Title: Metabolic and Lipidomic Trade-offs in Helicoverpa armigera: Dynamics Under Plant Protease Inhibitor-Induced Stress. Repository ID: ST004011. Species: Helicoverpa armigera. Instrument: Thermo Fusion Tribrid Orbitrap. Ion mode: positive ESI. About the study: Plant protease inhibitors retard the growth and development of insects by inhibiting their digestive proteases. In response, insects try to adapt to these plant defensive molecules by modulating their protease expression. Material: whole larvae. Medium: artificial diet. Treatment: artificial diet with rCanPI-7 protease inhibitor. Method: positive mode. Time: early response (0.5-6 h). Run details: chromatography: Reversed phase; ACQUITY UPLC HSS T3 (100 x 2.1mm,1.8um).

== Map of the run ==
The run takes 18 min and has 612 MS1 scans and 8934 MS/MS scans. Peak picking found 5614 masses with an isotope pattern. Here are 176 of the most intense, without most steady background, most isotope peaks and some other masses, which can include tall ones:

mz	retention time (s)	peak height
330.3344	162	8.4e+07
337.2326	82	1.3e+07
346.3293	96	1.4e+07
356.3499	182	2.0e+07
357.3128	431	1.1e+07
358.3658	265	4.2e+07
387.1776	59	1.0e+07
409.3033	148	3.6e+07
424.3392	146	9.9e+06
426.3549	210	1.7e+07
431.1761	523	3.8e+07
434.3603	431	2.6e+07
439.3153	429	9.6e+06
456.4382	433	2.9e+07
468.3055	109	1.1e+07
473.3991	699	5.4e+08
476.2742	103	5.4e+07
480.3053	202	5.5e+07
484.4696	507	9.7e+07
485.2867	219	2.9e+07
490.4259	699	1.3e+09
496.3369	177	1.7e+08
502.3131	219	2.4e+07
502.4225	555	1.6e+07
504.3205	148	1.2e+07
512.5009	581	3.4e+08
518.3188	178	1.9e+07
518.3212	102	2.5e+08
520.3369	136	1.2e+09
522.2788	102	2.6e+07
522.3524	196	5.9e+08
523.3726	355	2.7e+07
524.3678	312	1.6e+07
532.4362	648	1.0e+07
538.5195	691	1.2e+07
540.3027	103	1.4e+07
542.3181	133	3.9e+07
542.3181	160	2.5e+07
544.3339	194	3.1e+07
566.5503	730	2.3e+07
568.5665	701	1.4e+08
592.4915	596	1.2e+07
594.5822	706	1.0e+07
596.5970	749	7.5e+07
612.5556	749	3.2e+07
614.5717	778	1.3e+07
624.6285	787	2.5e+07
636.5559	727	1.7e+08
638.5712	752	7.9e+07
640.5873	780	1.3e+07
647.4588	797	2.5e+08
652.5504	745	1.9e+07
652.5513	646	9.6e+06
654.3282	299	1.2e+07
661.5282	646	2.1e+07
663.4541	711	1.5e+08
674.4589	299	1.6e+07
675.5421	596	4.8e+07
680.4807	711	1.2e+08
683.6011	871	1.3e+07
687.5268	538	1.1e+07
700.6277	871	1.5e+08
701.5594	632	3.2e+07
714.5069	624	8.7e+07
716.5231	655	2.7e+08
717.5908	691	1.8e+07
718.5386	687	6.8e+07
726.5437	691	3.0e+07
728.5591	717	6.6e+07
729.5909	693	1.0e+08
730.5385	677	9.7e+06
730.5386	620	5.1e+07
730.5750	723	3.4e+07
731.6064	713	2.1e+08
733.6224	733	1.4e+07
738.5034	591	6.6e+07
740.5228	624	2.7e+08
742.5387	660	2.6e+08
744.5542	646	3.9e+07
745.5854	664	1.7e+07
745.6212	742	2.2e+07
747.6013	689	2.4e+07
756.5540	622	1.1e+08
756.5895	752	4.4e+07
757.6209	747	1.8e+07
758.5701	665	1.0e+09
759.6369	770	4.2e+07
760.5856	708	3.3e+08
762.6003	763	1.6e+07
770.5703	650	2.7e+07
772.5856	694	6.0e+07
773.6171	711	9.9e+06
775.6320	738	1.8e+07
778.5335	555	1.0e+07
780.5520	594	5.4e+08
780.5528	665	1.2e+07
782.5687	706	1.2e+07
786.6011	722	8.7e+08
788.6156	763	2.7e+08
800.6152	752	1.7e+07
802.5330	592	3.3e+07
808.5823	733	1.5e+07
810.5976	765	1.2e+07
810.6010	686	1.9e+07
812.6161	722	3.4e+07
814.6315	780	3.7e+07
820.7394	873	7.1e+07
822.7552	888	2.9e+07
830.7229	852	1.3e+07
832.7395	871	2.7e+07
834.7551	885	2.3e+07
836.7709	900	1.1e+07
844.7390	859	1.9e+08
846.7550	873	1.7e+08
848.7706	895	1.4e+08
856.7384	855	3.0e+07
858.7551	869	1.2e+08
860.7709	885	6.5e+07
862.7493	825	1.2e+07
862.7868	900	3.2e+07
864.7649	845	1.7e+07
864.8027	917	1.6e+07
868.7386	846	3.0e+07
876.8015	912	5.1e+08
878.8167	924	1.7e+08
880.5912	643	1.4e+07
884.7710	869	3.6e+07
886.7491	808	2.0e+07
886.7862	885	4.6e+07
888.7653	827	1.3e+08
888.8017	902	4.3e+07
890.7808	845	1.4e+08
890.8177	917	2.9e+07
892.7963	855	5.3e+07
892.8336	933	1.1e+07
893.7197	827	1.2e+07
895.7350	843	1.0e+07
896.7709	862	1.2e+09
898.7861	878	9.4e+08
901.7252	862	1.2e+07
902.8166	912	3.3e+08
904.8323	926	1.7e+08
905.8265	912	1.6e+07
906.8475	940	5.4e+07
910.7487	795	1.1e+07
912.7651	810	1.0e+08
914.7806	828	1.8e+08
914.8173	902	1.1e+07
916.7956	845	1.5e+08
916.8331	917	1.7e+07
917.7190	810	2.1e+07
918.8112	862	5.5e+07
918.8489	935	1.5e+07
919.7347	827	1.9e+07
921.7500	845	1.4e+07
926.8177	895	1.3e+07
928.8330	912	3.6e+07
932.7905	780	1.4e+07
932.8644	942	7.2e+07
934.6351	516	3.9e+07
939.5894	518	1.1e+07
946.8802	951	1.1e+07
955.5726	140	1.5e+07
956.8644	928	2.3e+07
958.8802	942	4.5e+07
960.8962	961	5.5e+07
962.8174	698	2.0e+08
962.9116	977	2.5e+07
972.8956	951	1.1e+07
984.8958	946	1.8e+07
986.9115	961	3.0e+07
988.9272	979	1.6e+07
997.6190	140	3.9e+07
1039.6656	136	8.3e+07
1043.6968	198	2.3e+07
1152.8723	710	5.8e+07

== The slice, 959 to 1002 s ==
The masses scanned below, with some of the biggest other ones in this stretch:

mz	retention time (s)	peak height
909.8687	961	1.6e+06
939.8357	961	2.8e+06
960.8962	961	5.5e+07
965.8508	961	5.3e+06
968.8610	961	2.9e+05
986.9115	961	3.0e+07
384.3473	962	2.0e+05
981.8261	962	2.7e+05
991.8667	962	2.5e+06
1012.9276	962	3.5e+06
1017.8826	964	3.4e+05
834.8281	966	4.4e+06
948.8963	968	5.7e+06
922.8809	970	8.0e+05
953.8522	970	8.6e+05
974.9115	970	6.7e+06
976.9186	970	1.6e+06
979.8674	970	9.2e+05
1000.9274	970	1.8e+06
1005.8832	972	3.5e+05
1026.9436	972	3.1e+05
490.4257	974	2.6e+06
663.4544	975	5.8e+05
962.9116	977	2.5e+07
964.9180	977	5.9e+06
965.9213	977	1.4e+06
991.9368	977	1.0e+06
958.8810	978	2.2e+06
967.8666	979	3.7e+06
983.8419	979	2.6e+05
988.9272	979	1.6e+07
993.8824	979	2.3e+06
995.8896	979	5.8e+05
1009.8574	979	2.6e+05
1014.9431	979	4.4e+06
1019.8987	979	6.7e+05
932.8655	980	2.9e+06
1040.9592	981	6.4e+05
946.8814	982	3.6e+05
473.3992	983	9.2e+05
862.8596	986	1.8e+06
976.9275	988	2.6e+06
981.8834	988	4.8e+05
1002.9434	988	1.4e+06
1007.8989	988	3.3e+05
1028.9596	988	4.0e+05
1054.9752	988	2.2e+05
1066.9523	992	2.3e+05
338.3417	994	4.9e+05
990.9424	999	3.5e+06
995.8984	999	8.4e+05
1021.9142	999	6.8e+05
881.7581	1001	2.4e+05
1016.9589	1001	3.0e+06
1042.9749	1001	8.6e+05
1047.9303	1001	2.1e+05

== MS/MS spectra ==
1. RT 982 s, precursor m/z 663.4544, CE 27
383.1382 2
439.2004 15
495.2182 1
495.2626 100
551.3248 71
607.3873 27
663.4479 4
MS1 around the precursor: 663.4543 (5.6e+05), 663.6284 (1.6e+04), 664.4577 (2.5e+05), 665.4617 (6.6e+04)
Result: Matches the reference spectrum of Tris(2,4-di-tert-butylphenyl)phosphate. Formula C42H63O4P, ion [M+H]+, structure C(C)(C)(C)c1cc(C(C)(C)C)ccc1OP(=O)(Oc1ccc(C(C)(C)C)cc1C(C)(C)C)Oc1ccc(C(C)(C)C)cc1C(C)(C)C. Class: Organic acids and derivatives / Organic phosphoric acids and derivatives.
Peak formulas, by exact mass:
383.1382 C22H24O4P+
439.2004 C26H32O4P+
495.2626 C30H40O4P+
551.3248 C34H48O4P+
607.3873 C38H56O4P+
663.4479 C42H64O4P+ precursor

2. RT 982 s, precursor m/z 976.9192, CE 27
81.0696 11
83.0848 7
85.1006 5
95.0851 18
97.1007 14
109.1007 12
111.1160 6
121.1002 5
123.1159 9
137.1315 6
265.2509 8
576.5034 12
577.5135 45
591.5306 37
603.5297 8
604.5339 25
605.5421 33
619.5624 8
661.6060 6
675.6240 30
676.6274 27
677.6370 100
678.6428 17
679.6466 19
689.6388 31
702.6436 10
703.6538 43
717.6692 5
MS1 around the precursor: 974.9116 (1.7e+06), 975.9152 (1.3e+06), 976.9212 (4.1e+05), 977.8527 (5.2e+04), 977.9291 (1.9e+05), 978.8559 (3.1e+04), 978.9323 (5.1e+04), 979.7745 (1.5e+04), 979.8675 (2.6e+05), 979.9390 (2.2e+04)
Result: Ion formula probably C62H122NO6+.
Peak formulas, by exact mass:
81.0696 C6H9+
83.0848 C6H11+
85.1006 C6H13+
95.0851 C7H11+
97.1007 C7H13+
109.1007 C8H13+
111.1160 C8H15+
121.1002 C9H13+
123.1159 C9H15+
137.1315 C10H17+
265.2509 C18H33O+
577.5135 C37H69O4+
591.5306 C38H71O4+
605.5421 C39H73O4+
619.5624 C40H75O4+
661.6060 C43H81O4+
675.6240 C44H83O4+
677.6370 C44H85O4+
689.6388 C45H85O4+
703.6538 C46H87O4+
717.6692 C47H89O4+

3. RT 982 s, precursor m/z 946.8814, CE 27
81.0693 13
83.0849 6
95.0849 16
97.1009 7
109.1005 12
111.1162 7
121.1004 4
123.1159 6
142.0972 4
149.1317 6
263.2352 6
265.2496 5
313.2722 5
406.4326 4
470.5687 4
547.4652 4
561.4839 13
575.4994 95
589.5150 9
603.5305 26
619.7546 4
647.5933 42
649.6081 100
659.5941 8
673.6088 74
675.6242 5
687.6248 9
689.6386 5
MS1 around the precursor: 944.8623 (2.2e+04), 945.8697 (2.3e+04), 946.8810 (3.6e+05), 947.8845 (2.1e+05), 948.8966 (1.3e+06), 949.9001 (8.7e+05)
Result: [M+NH4]+ of TG 57:2, C60H112O6 (rule-based lipid annotation). Sum composition; the individual chains are not resolved.
Peak formulas, by exact mass:
81.0693 C6H9+
83.0849 C6H11+
95.0849 C7H11+
97.1009 C7H13+
109.1005 C8H13+
111.1162 C8H15+
121.1004 C9H13+
123.1159 C9H15+
149.1317 C11H17+
263.2352 C18H31O+
265.2496 C18H33O+
313.2722 C19H37O3+
547.4652 C35H63O4+
561.4839 C36H65O4+
575.4994 C37H67O4+
589.5150 C38H69O4+
603.5305 C39H71O4+
647.5933 C42H79O4+
649.6081 C42H81O4+
659.5941 C43H79O4+
673.6088 C44H81O4+
675.6242 C44H83O4+
687.6248 C45H83O4+
689.6386 C45H85O4+

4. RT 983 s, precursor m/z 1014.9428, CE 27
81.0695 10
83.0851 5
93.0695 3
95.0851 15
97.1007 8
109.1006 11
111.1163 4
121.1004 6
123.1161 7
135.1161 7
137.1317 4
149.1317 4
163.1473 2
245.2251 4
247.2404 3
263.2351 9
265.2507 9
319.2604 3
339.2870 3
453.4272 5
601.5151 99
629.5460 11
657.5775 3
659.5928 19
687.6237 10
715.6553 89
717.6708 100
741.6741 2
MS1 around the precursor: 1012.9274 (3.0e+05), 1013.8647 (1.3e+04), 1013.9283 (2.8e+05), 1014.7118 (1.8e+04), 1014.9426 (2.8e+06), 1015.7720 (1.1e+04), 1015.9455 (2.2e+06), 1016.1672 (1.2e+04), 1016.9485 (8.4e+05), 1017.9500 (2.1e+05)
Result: [M+NH4]+ of TG 62:3, C65H120O6 (rule-based lipid annotation). Sum composition; the individual chains are not resolved.
Peak formulas, by exact mass:
81.0695 C6H9+
83.0851 C6H11+
95.0851 C7H11+
97.1007 C7H13+
109.1006 C8H13+
111.1163 C8H15+
121.1004 C9H13+
123.1161 C9H15+
135.1161 C10H15+
137.1317 C10H17+
263.2351 C18H31O+
265.2507 C18H33O+
453.4272 C29H57O3+
601.5151 C39H69O4+
629.5460 C41H73O4+
659.5928 C43H79O4+
687.6237 C45H83O4+
715.6553 C47H87O4+
717.6708 C47H89O4+

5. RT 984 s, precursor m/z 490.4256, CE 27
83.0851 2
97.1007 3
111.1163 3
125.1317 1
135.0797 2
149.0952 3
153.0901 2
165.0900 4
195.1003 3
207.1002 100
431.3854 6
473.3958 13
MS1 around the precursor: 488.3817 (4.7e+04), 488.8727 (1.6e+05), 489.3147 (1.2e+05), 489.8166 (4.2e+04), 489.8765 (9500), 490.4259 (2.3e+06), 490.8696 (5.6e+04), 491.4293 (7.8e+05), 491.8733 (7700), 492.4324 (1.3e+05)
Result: Level 3: C31H52O3 | [M+NH4]+ | alpha-TOCHOPHERYL ACETATE or isomer | CC(=O)Oc1c(C)c(C)c2c(c1C)CCC(C)(CCCC(C)CCCC(C)CCCC(C)C)O2 The spectrum does not place double bonds or branches. Class: Lipids and lipid-like molecules / Prenol lipids.
Peak formulas, by exact mass:
83.0851 C6H11+
97.1007 C7H13+
111.1163 C8H15+
125.1317 C9H17+
135.0797 C9H11O+
149.0952 C10H13O+
153.0901 C9H13O2+
165.0900 C10H13O2+
195.1003 C11H15O3+
207.1002 C12H15O3+
431.3854 C29H51O2+

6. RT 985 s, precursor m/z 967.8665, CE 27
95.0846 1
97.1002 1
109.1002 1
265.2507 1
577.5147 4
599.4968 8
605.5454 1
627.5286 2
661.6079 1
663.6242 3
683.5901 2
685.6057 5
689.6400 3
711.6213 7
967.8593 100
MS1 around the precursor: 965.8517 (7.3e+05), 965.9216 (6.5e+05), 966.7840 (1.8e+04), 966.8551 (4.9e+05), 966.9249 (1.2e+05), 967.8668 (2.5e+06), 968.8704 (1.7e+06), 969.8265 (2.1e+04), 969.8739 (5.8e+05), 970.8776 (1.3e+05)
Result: Ion formula probably C61H116NaO6+.
Peak formulas, by exact mass:
95.0846 C7H11+
97.1002 C7H13+
109.1002 C8H13+
599.4968 C37H68NaO4+
627.5286 C39H72NaO4+
683.5901 C43H80NaO4+
711.6213 C45H84NaO4+
967.8593 C61H116NaO6+ precursor

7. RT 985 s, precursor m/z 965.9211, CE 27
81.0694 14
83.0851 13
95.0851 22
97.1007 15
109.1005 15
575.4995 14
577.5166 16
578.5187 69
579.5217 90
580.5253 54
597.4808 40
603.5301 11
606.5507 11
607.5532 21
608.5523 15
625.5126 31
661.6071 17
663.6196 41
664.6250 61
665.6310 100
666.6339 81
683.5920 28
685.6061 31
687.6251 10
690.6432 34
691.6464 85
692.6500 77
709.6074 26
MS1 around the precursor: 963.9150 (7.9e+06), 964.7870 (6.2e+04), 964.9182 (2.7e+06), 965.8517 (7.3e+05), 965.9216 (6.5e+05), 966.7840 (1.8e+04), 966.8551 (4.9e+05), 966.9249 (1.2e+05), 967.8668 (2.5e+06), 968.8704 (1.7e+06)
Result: Composition C60H121N2O6+; not identified further. Another ion of the same compound would help confirm this.
Peak formulas, by exact mass:
81.0694 C6H9+
83.0851 C6H11+
95.0851 C7H11+
97.1007 C7H13+
109.1005 C8H13+
575.4995 C32H67N2O6+
580.5253 C36H70NO4+
603.5301 C34H71N2O6+
661.6071 C38H81N2O6+
663.6196 C43H83O4+
664.6250 C42H82NO4+
666.6339 C42H84NO4+
683.5920 C40H79N2O6+
685.6061 C40H81N2O6+
687.6251 C40H83N2O6+
692.6500 C44H86NO4+

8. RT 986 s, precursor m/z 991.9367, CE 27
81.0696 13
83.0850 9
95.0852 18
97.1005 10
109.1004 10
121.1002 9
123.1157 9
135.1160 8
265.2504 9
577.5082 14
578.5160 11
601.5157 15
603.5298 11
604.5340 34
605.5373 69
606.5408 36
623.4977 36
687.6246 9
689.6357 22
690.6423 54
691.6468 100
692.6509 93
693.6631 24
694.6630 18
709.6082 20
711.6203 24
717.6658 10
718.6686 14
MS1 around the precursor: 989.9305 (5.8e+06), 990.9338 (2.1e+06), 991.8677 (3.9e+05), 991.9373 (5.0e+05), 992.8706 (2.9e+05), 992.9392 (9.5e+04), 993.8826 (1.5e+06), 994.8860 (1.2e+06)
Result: Composition C62H123N2O6+; not identified further. Another ion of the same compound would help confirm this.
Peak formulas, by exact mass:
81.0696 C6H9+
83.0850 C6H11+
95.0852 C7H11+
97.1005 C7H13+
109.1004 C8H13+
121.1002 C9H13+
123.1157 C9H15+
135.1160 C10H15+
265.2504 C18H33O+
577.5082 C32H69N2O6+
601.5157 C34H69N2O6+
603.5298 C34H71N2O6+
606.5408 C38H72NO4+
687.6246 C40H83N2O6+
692.6509 C44H86NO4+
694.6630 C44H88NO4+
709.6082 C42H81N2O6+
711.6203 C42H83N2O6+
718.6686 C46H88NO4+

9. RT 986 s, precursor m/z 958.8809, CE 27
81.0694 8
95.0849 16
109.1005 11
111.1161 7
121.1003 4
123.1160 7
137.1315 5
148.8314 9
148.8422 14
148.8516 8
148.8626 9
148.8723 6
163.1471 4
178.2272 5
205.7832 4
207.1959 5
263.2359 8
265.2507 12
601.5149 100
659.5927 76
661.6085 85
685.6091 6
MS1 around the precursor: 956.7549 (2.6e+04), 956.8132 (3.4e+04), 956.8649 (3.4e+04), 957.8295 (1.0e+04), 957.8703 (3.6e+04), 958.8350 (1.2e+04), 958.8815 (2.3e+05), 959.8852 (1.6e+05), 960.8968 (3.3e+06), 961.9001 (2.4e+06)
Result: Lipid: TG 58:3 (C61H112O6, [M+NH4]+).
Peak formulas, by exact mass:
81.0694 C6H9+
95.0849 C7H11+
109.1005 C8H13+
111.1161 C8H15+
121.1003 C9H13+
123.1160 C9H15+
137.1315 C10H17+
163.1471 C12H19+
263.2359 C18H31O+
265.2507 C18H33O+
601.5149 C39H69O4+
659.5927 C43H79O4+
661.6085 C43H81O4+
685.6091 C45H81O4+

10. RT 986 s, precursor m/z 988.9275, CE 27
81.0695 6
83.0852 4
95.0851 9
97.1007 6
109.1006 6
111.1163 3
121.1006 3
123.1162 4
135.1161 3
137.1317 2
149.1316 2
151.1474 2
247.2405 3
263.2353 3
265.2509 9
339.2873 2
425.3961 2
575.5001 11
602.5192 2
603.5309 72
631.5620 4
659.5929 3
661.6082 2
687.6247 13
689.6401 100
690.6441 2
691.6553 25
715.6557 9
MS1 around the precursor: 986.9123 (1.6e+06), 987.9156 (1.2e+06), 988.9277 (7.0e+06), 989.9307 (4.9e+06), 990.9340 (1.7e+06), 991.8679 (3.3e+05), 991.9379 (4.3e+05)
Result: [M+NH4]+ of TG 60:2, C63H118O6 (rule-based lipid annotation).
Peak formulas, by exact mass:
81.0695 C6H9+
95.0851 C7H11+
97.1007 C7H13+
109.1006 C8H13+
265.2509 C18H33O+
575.5001 C37H67O4+
603.5309 C39H71O4+
687.6247 C45H83O4+
689.6401 C45H85O4+
691.6553 C45H87O4+
715.6557 C47H87O4+

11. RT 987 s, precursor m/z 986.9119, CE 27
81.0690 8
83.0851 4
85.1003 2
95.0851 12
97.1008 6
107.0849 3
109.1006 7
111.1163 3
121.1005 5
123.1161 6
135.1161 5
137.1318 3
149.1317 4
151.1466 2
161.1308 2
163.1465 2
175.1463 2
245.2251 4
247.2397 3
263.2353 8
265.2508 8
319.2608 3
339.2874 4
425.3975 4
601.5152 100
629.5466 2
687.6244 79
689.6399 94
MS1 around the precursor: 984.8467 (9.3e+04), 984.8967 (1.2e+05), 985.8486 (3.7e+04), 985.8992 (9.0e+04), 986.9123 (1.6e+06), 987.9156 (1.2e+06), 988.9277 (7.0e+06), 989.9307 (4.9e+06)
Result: Level 3: TG 60:3 | C63H116O6 | [M+NH4]+.
Peak formulas, by exact mass:
81.0690 C6H9+
83.0851 C6H11+
95.0851 C7H11+
97.1008 C7H13+
109.1006 C8H13+
121.1005 C9H13+
123.1161 C9H15+
135.1161 C10H15+
263.2353 C18H31O+
265.2508 C18H33O+
425.3975 C27H53O3+
601.5152 C39H69O4+
687.6244 C45H83O4+
689.6399 C45H85O4+

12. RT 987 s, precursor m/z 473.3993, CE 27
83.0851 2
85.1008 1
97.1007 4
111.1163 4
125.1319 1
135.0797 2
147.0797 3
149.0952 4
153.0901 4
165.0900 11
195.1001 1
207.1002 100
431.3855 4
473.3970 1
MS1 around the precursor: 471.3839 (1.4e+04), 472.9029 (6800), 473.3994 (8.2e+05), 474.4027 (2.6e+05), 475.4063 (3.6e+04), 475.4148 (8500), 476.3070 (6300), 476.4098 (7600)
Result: Neutral formula C31H52O3 ([M+H]+); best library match alpha-TOCHOPHERYL ACETATE, SMILES CC(=O)Oc1c(C)c(C)c2c(c1C)CCC(C)(CCCC(C)CCCC(C)CCCC(C)C)O2. Chain, branch and double-bond positions are not determined. Compound class: Prenol lipids.
Peak formulas, by exact mass:
83.0851 C6H11+
97.1007 C7H13+
111.1163 C8H15+
147.0797 C10H11O+
149.0952 C10H13O+
153.0901 C9H13O2+
165.0900 C10H13O2+
207.1002 C12H15O3+
431.3855 C29H51O2+
473.3970 C31H53O3+ precursor

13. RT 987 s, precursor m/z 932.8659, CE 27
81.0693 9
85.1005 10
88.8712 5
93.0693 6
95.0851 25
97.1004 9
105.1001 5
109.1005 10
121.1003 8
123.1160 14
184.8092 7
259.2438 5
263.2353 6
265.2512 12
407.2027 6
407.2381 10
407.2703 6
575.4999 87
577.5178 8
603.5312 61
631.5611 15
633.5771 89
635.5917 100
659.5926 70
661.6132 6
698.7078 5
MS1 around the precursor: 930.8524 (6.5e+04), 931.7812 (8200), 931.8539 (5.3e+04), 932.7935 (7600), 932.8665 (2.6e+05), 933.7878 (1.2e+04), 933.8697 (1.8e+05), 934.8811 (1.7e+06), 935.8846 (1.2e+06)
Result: triacylglycerol; TG 56:2; C59H110O6; [M+NH4]+.
Peak formulas, by exact mass:
81.0693 C6H9+
85.1005 C6H13+
93.0693 C7H9+
95.0851 C7H11+
97.1004 C7H13+
109.1005 C8H13+
121.1003 C9H13+
123.1160 C9H15+
263.2353 C18H31O+
265.2512 C18H33O+
575.4999 C37H67O4+
577.5178 C37H69O4+
603.5312 C39H71O4+
631.5611 C41H75O4+
633.5771 C41H77O4+
635.5917 C41H79O4+
659.5926 C43H79O4+
661.6132 C43H81O4+
698.7078 C48H92NO+

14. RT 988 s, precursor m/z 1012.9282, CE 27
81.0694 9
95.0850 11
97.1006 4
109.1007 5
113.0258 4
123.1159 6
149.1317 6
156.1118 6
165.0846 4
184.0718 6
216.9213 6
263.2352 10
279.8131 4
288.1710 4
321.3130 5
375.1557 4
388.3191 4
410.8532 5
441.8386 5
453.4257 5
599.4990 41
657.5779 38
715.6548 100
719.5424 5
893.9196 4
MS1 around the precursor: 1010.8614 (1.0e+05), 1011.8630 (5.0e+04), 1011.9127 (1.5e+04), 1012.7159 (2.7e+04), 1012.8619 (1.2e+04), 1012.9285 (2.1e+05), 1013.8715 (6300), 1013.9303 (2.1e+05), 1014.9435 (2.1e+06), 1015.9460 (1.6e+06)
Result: triacylglycerol; TG 62:4; C65H118O6; [M+NH4]+. Sum composition; the individual chains are not resolved.
Peak formulas, by exact mass:
81.0694 C6H9+
95.0850 C7H11+
109.1007 C8H13+
123.1159 C9H15+
149.1317 C11H17+
263.2352 C18H31O+
321.3130 C22H41O+
388.3191 C25H42NO2+
453.4257 C29H57O3+
599.4990 C39H67O4+
657.5779 C43H77O4+
715.6548 C47H87O4+

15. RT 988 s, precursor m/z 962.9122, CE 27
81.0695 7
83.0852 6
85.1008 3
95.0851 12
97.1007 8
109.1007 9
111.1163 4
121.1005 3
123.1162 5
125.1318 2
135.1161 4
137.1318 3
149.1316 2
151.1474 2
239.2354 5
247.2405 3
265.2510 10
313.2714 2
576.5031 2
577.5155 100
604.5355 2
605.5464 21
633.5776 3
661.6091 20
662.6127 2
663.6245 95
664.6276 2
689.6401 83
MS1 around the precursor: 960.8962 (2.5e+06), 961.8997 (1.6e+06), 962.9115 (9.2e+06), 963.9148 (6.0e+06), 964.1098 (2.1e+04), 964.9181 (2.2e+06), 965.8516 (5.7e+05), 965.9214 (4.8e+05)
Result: Elutes with scan 6, and together they fit one molecule, C61H116O6, as [M+Na]+ there and [M+NH4]+ here. [M+NH4]+ of TG 58:1, C61H116O6 (rule-based lipid annotation). Sum composition; the individual chains are not resolved.
Peak formulas, by exact mass:
81.0695 C6H9+
83.0852 C6H11+
95.0851 C7H11+
97.1007 C7H13+
109.1007 C8H13+
111.1163 C8H15+
123.1162 C9H15+
239.2354 C16H31O+
265.2510 C18H33O+
577.5155 C37H69O4+
605.5464 C39H73O4+
661.6091 C43H81O4+
663.6245 C43H83O4+
689.6401 C45H85O4+

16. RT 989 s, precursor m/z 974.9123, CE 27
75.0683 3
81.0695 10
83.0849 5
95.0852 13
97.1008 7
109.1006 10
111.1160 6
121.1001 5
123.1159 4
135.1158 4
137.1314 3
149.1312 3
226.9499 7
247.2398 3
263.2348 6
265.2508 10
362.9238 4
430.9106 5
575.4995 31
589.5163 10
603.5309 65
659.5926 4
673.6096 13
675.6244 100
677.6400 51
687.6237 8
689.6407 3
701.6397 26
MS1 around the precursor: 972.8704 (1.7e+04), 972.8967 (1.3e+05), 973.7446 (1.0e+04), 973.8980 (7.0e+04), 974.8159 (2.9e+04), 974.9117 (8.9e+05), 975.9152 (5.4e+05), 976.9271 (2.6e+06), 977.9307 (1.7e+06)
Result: Level 3: TG 59:2 | C62H116O6 | [M+NH4]+.
Peak formulas, by exact mass:
81.0695 C6H9+
83.0849 C6H11+
95.0852 C7H11+
97.1008 C7H13+
109.1006 C8H13+
111.1160 C8H15+
121.1001 C9H13+
123.1159 C9H15+
135.1158 C10H15+
263.2348 C18H31O+
265.2508 C18H33O+
575.4995 C37H67O4+
589.5163 C38H69O4+
603.5309 C39H71O4+
673.6096 C44H81O4+
675.6244 C44H83O4+
677.6400 C44H85O4+
687.6237 C45H83O4+
701.6397 C46H85O4+

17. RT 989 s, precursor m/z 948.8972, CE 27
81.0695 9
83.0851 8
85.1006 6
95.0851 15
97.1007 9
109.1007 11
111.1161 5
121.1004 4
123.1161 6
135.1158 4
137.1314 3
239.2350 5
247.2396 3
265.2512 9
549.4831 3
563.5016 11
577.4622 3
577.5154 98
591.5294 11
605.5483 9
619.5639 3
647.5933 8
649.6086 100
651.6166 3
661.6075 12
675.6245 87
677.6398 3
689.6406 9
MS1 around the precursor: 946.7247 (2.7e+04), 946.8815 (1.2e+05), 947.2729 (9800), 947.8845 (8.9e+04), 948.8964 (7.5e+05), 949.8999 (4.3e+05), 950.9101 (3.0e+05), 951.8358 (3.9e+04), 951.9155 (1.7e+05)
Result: [M+NH4]+ of TG 57:1, C60H114O6 (rule-based lipid annotation).
Peak formulas, by exact mass:
81.0695 C6H9+
83.0851 C6H11+
85.1006 C6H13+
95.0851 C7H11+
97.1007 C7H13+
109.1007 C8H13+
111.1161 C8H15+
123.1161 C9H15+
239.2350 C16H31O+
265.2512 C18H33O+
563.5016 C36H67O4+
577.5154 C37H69O4+
591.5294 C38H71O4+
605.5483 C39H73O4+
647.5933 C42H79O4+
649.6086 C42H81O4+
661.6075 C43H81O4+
675.6245 C44H83O4+
689.6406 C45H85O4+

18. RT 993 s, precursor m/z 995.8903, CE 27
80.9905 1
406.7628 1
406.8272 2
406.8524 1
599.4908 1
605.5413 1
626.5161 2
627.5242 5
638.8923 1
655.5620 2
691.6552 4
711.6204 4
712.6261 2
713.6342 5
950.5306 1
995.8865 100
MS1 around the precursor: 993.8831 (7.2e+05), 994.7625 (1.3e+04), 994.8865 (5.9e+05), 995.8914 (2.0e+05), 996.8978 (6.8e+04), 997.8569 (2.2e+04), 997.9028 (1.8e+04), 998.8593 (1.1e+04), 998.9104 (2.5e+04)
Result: Ion formula probably C63H118NaO6+.

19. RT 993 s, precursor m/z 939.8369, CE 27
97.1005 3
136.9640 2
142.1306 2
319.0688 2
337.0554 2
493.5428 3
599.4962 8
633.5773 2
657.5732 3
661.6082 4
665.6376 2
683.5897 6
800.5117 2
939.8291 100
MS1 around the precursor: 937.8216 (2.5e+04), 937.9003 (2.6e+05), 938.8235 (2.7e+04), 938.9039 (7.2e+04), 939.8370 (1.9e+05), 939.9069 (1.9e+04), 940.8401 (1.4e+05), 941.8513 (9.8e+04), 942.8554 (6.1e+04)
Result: Ion formula probably C61H111O6+.
Peak formulas, by exact mass:
97.1005 C7H13+
599.4962 C39H67O4+
633.5773 C41H77O4+
657.5732 C43H77O4+
661.6082 C43H81O4+
665.6376 C43H85O4+
683.5897 C45H79O4+
939.8291 C61H111O6+ precursor

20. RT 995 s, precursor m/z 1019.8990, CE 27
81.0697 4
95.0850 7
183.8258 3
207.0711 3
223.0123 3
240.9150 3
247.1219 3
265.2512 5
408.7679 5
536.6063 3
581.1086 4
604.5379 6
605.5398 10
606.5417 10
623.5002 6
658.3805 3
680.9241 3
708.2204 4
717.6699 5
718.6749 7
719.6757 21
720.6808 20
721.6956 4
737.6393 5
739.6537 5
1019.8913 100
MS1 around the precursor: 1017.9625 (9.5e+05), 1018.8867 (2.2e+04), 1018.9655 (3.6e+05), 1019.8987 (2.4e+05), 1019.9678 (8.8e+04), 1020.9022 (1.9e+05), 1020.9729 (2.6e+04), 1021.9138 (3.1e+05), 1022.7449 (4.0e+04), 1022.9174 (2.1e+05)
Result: This mass peaks at the same time as that of scan 4, and together they fit one molecule, C65H120O6, as [M+NH4]+ there and [M+Na]+ here. The ion is then C65H120NaO6+.

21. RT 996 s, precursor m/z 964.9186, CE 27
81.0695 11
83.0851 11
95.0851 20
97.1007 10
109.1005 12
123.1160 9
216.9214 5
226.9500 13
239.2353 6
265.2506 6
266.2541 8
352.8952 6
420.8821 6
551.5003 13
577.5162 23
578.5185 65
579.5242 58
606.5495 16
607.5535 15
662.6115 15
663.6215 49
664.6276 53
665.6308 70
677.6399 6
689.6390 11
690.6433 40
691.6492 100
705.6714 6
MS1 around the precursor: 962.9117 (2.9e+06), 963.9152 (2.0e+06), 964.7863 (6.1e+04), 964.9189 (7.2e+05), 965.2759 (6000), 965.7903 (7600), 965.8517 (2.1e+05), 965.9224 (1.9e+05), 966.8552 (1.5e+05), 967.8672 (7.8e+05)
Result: Composition C61H120NO6+; not identified further. Class: Glycerolipids. The selected precursor is its M+2 isotope peak.

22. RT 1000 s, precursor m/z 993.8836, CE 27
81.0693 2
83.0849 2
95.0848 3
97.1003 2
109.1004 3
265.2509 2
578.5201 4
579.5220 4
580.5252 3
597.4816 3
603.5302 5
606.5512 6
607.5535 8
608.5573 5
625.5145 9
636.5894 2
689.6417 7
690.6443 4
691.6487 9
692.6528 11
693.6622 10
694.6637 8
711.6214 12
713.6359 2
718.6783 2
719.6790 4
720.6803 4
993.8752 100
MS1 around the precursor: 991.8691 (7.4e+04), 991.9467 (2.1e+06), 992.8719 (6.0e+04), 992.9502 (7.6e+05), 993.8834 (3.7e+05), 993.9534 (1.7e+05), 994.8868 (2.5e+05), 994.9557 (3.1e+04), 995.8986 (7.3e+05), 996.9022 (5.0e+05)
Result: This mass peaks at the same time as that of scan 10, and the two masses fit one molecule, C63H118O6, as [M+NH4]+ there and [M+Na]+ here. So this ion is probably C63H118NaO6+.
Peak formulas, by exact mass:
81.0693 C6H9+
83.0849 C6H11+
95.0848 C7H11+
97.1003 C7H13+
109.1004 C8H13+
597.4816 C37H66NaO4+
625.5145 C39H70NaO4+
691.6487 C43H88NaO4+
719.6790 C45H92NaO4+
993.8752 C63H118NaO6+ precursor

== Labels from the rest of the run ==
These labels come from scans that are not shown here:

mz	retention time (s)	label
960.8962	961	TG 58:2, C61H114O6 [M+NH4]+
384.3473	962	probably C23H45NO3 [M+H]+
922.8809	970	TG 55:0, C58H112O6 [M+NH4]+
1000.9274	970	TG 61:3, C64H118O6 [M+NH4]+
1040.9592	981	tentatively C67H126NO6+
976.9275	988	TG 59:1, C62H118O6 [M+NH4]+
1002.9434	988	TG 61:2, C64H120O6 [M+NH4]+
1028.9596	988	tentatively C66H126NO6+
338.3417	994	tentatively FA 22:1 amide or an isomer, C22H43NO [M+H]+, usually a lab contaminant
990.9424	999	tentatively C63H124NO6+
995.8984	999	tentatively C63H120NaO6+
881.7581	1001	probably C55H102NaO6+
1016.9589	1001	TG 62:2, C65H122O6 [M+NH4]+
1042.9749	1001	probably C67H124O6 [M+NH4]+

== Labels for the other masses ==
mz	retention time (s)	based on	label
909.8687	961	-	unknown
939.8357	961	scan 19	tentatively C61H111O6+
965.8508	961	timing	probably [M+Na]+ of the molecule that gives 960.8962 (TG 58:2)
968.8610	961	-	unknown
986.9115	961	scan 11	TG 60:3, C63H116O6 [M+NH4]+
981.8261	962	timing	probably [M+K]+ of the molecule that gives 960.8962 (TG 58:2)
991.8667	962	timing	probably [M+Na]+ of the molecule that gives 986.9115 (TG 60:3)
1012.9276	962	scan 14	TG 62:4, C65H118O6 [M+NH4]+
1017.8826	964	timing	probably [M+Na]+ of the molecule that gives 1012.9276 (TG 62:4)
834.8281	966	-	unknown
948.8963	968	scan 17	TG 57:1, C60H114O6 [M+NH4]+
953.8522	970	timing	probably [M+Na]+ of the molecule that gives 948.8963 (TG 57:1)
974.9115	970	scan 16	TG 59:2, C62H116O6 [M+NH4]+
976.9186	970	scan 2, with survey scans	probably an isotope peak of 974.9115, and not the ion that its scan alone suggests
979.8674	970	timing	probably [M+Na]+ of the molecule that gives 974.9115 (TG 59:2)
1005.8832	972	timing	probably [M+Na]+ of the molecule that gives 1000.9274 (TG 61:3)
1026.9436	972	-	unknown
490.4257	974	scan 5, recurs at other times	tentatively alpha-TOCHOPHERYL ACETATE or an isomer, C31H52O3 [M+NH4]+ (perhaps background, or a peak's tail)
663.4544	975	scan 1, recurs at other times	putatively Tris(2,4-di-tert-butylphenyl)phosphate, C42H63O4P [M+H]+, usually a lab contaminant (perhaps background, or a peak's tail)
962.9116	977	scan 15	TG 58:1, C61H116O6 [M+NH4]+
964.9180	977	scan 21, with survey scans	probably an isotope peak of 962.9116
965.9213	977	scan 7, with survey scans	probably an isotope peak of 962.9116, and not the ion that its scan alone suggests
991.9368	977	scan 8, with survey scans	probably an isotope peak of 988.9272, and not the ion that its scan alone suggests
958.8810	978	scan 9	TG 58:3, C61H112O6 [M+NH4]+
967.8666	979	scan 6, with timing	probably [M+Na]+ of the molecule that gives 962.9116 (TG 58:1)
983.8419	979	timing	probably [M+K]+ of the molecule that gives 962.9116 (TG 58:1)
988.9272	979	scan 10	TG 60:2, C63H118O6 [M+NH4]+
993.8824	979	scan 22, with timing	probably [M+Na]+ of the molecule that gives 988.9272 (TG 60:2)
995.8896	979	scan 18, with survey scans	probably an isotope peak of 993.8824
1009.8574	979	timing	probably [M+K]+ of the molecule that gives 988.9272 (TG 60:2)
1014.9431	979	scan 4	TG 62:3, C65H120O6 [M+NH4]+
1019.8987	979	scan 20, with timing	probably [M+Na]+ of the molecule that gives 1014.9431 (TG 62:3)
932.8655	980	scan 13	TG 56:2, C59H110O6 [M+NH4]+
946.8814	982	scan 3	TG 57:2, C60H112O6 [M+NH4]+
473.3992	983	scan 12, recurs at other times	putatively alpha-TOCHOPHERYL ACETATE or an isomer, C31H52O3 [M+H]+ (perhaps background, or a peak's tail)
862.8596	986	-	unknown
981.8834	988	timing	probably [M+Na]+ of the molecule that gives 976.9275 (TG 59:1)
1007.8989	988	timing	probably [M+Na]+ of the molecule that gives 1002.9434 (TG 61:2)
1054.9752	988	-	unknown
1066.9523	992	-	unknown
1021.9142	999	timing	probably [M+Na]+ of the molecule that gives 1016.9589 (TG 62:2)
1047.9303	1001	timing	probably [M+Na]+ of the molecule that gives 1042.9749 (C67H124O6)

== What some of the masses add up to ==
- At 961 s, 2 masses probably come from one molecule, TG 60:3 (C63H116O6): 986.9115 [M+NH4]+ and 991.8667 [M+Na]+.
- At 961 s, 3 masses probably come from one molecule, TG 58:2 (C61H114O6): 960.8962 [M+NH4]+, 965.8508 [M+Na]+ and 981.8261 [M+K]+.
- At 962 s, 2 masses probably come from one molecule, TG 62:4 (C65H118O6): 1012.9276 [M+NH4]+ and 1017.8826 [M+Na]+.
- At 968 s, 2 masses probably come from one molecule, TG 57:1 (C60H114O6): 948.8963 [M+NH4]+ and 953.8522 [M+Na]+.
- At 970 s, 2 masses probably come from one molecule, TG 59:2 (C62H116O6): 974.9115 [M+NH4]+ and 979.8674 [M+Na]+.
- At 970 s, 2 masses probably come from one molecule, TG 61:3 (C64H118O6): 1000.9274 [M+NH4]+ and 1005.8832 [M+Na]+.
- At 977 s, 3 masses probably come from one molecule, TG 58:1 (C61H116O6): 962.9116 [M+NH4]+, 967.8666 [M+Na]+ and 983.8419 [M+K]+.
- At 979 s, 3 masses probably come from one molecule, TG 60:2 (C63H118O6): 988.9272 [M+NH4]+, 993.8824 [M+Na]+ and 1009.8574 [M+K]+.
- At 979 s, 2 masses probably come from one molecule, TG 62:3 (C65H120O6): 1014.9431 [M+NH4]+ and 1019.8987 [M+Na]+.
- At 988 s, 2 masses probably come from one molecule, TG 59:1 (C62H118O6): 976.9275 [M+NH4]+ and 981.8834 [M+Na]+.
- At 988 s, 2 masses probably come from one molecule, TG 61:2 (C64H120O6): 1002.9434 [M+NH4]+ and 1007.8989 [M+Na]+.
- At 1001 s, 2 masses probably come from one molecule, TG 62:2 (C65H122O6): 1016.9589 [M+NH4]+ and 1021.9142 [M+Na]+.
- At 1001 s, 2 masses probably come from one molecule, C67H124O6: 1042.9749 [M+NH4]+ and 1047.9303 [M+Na]+.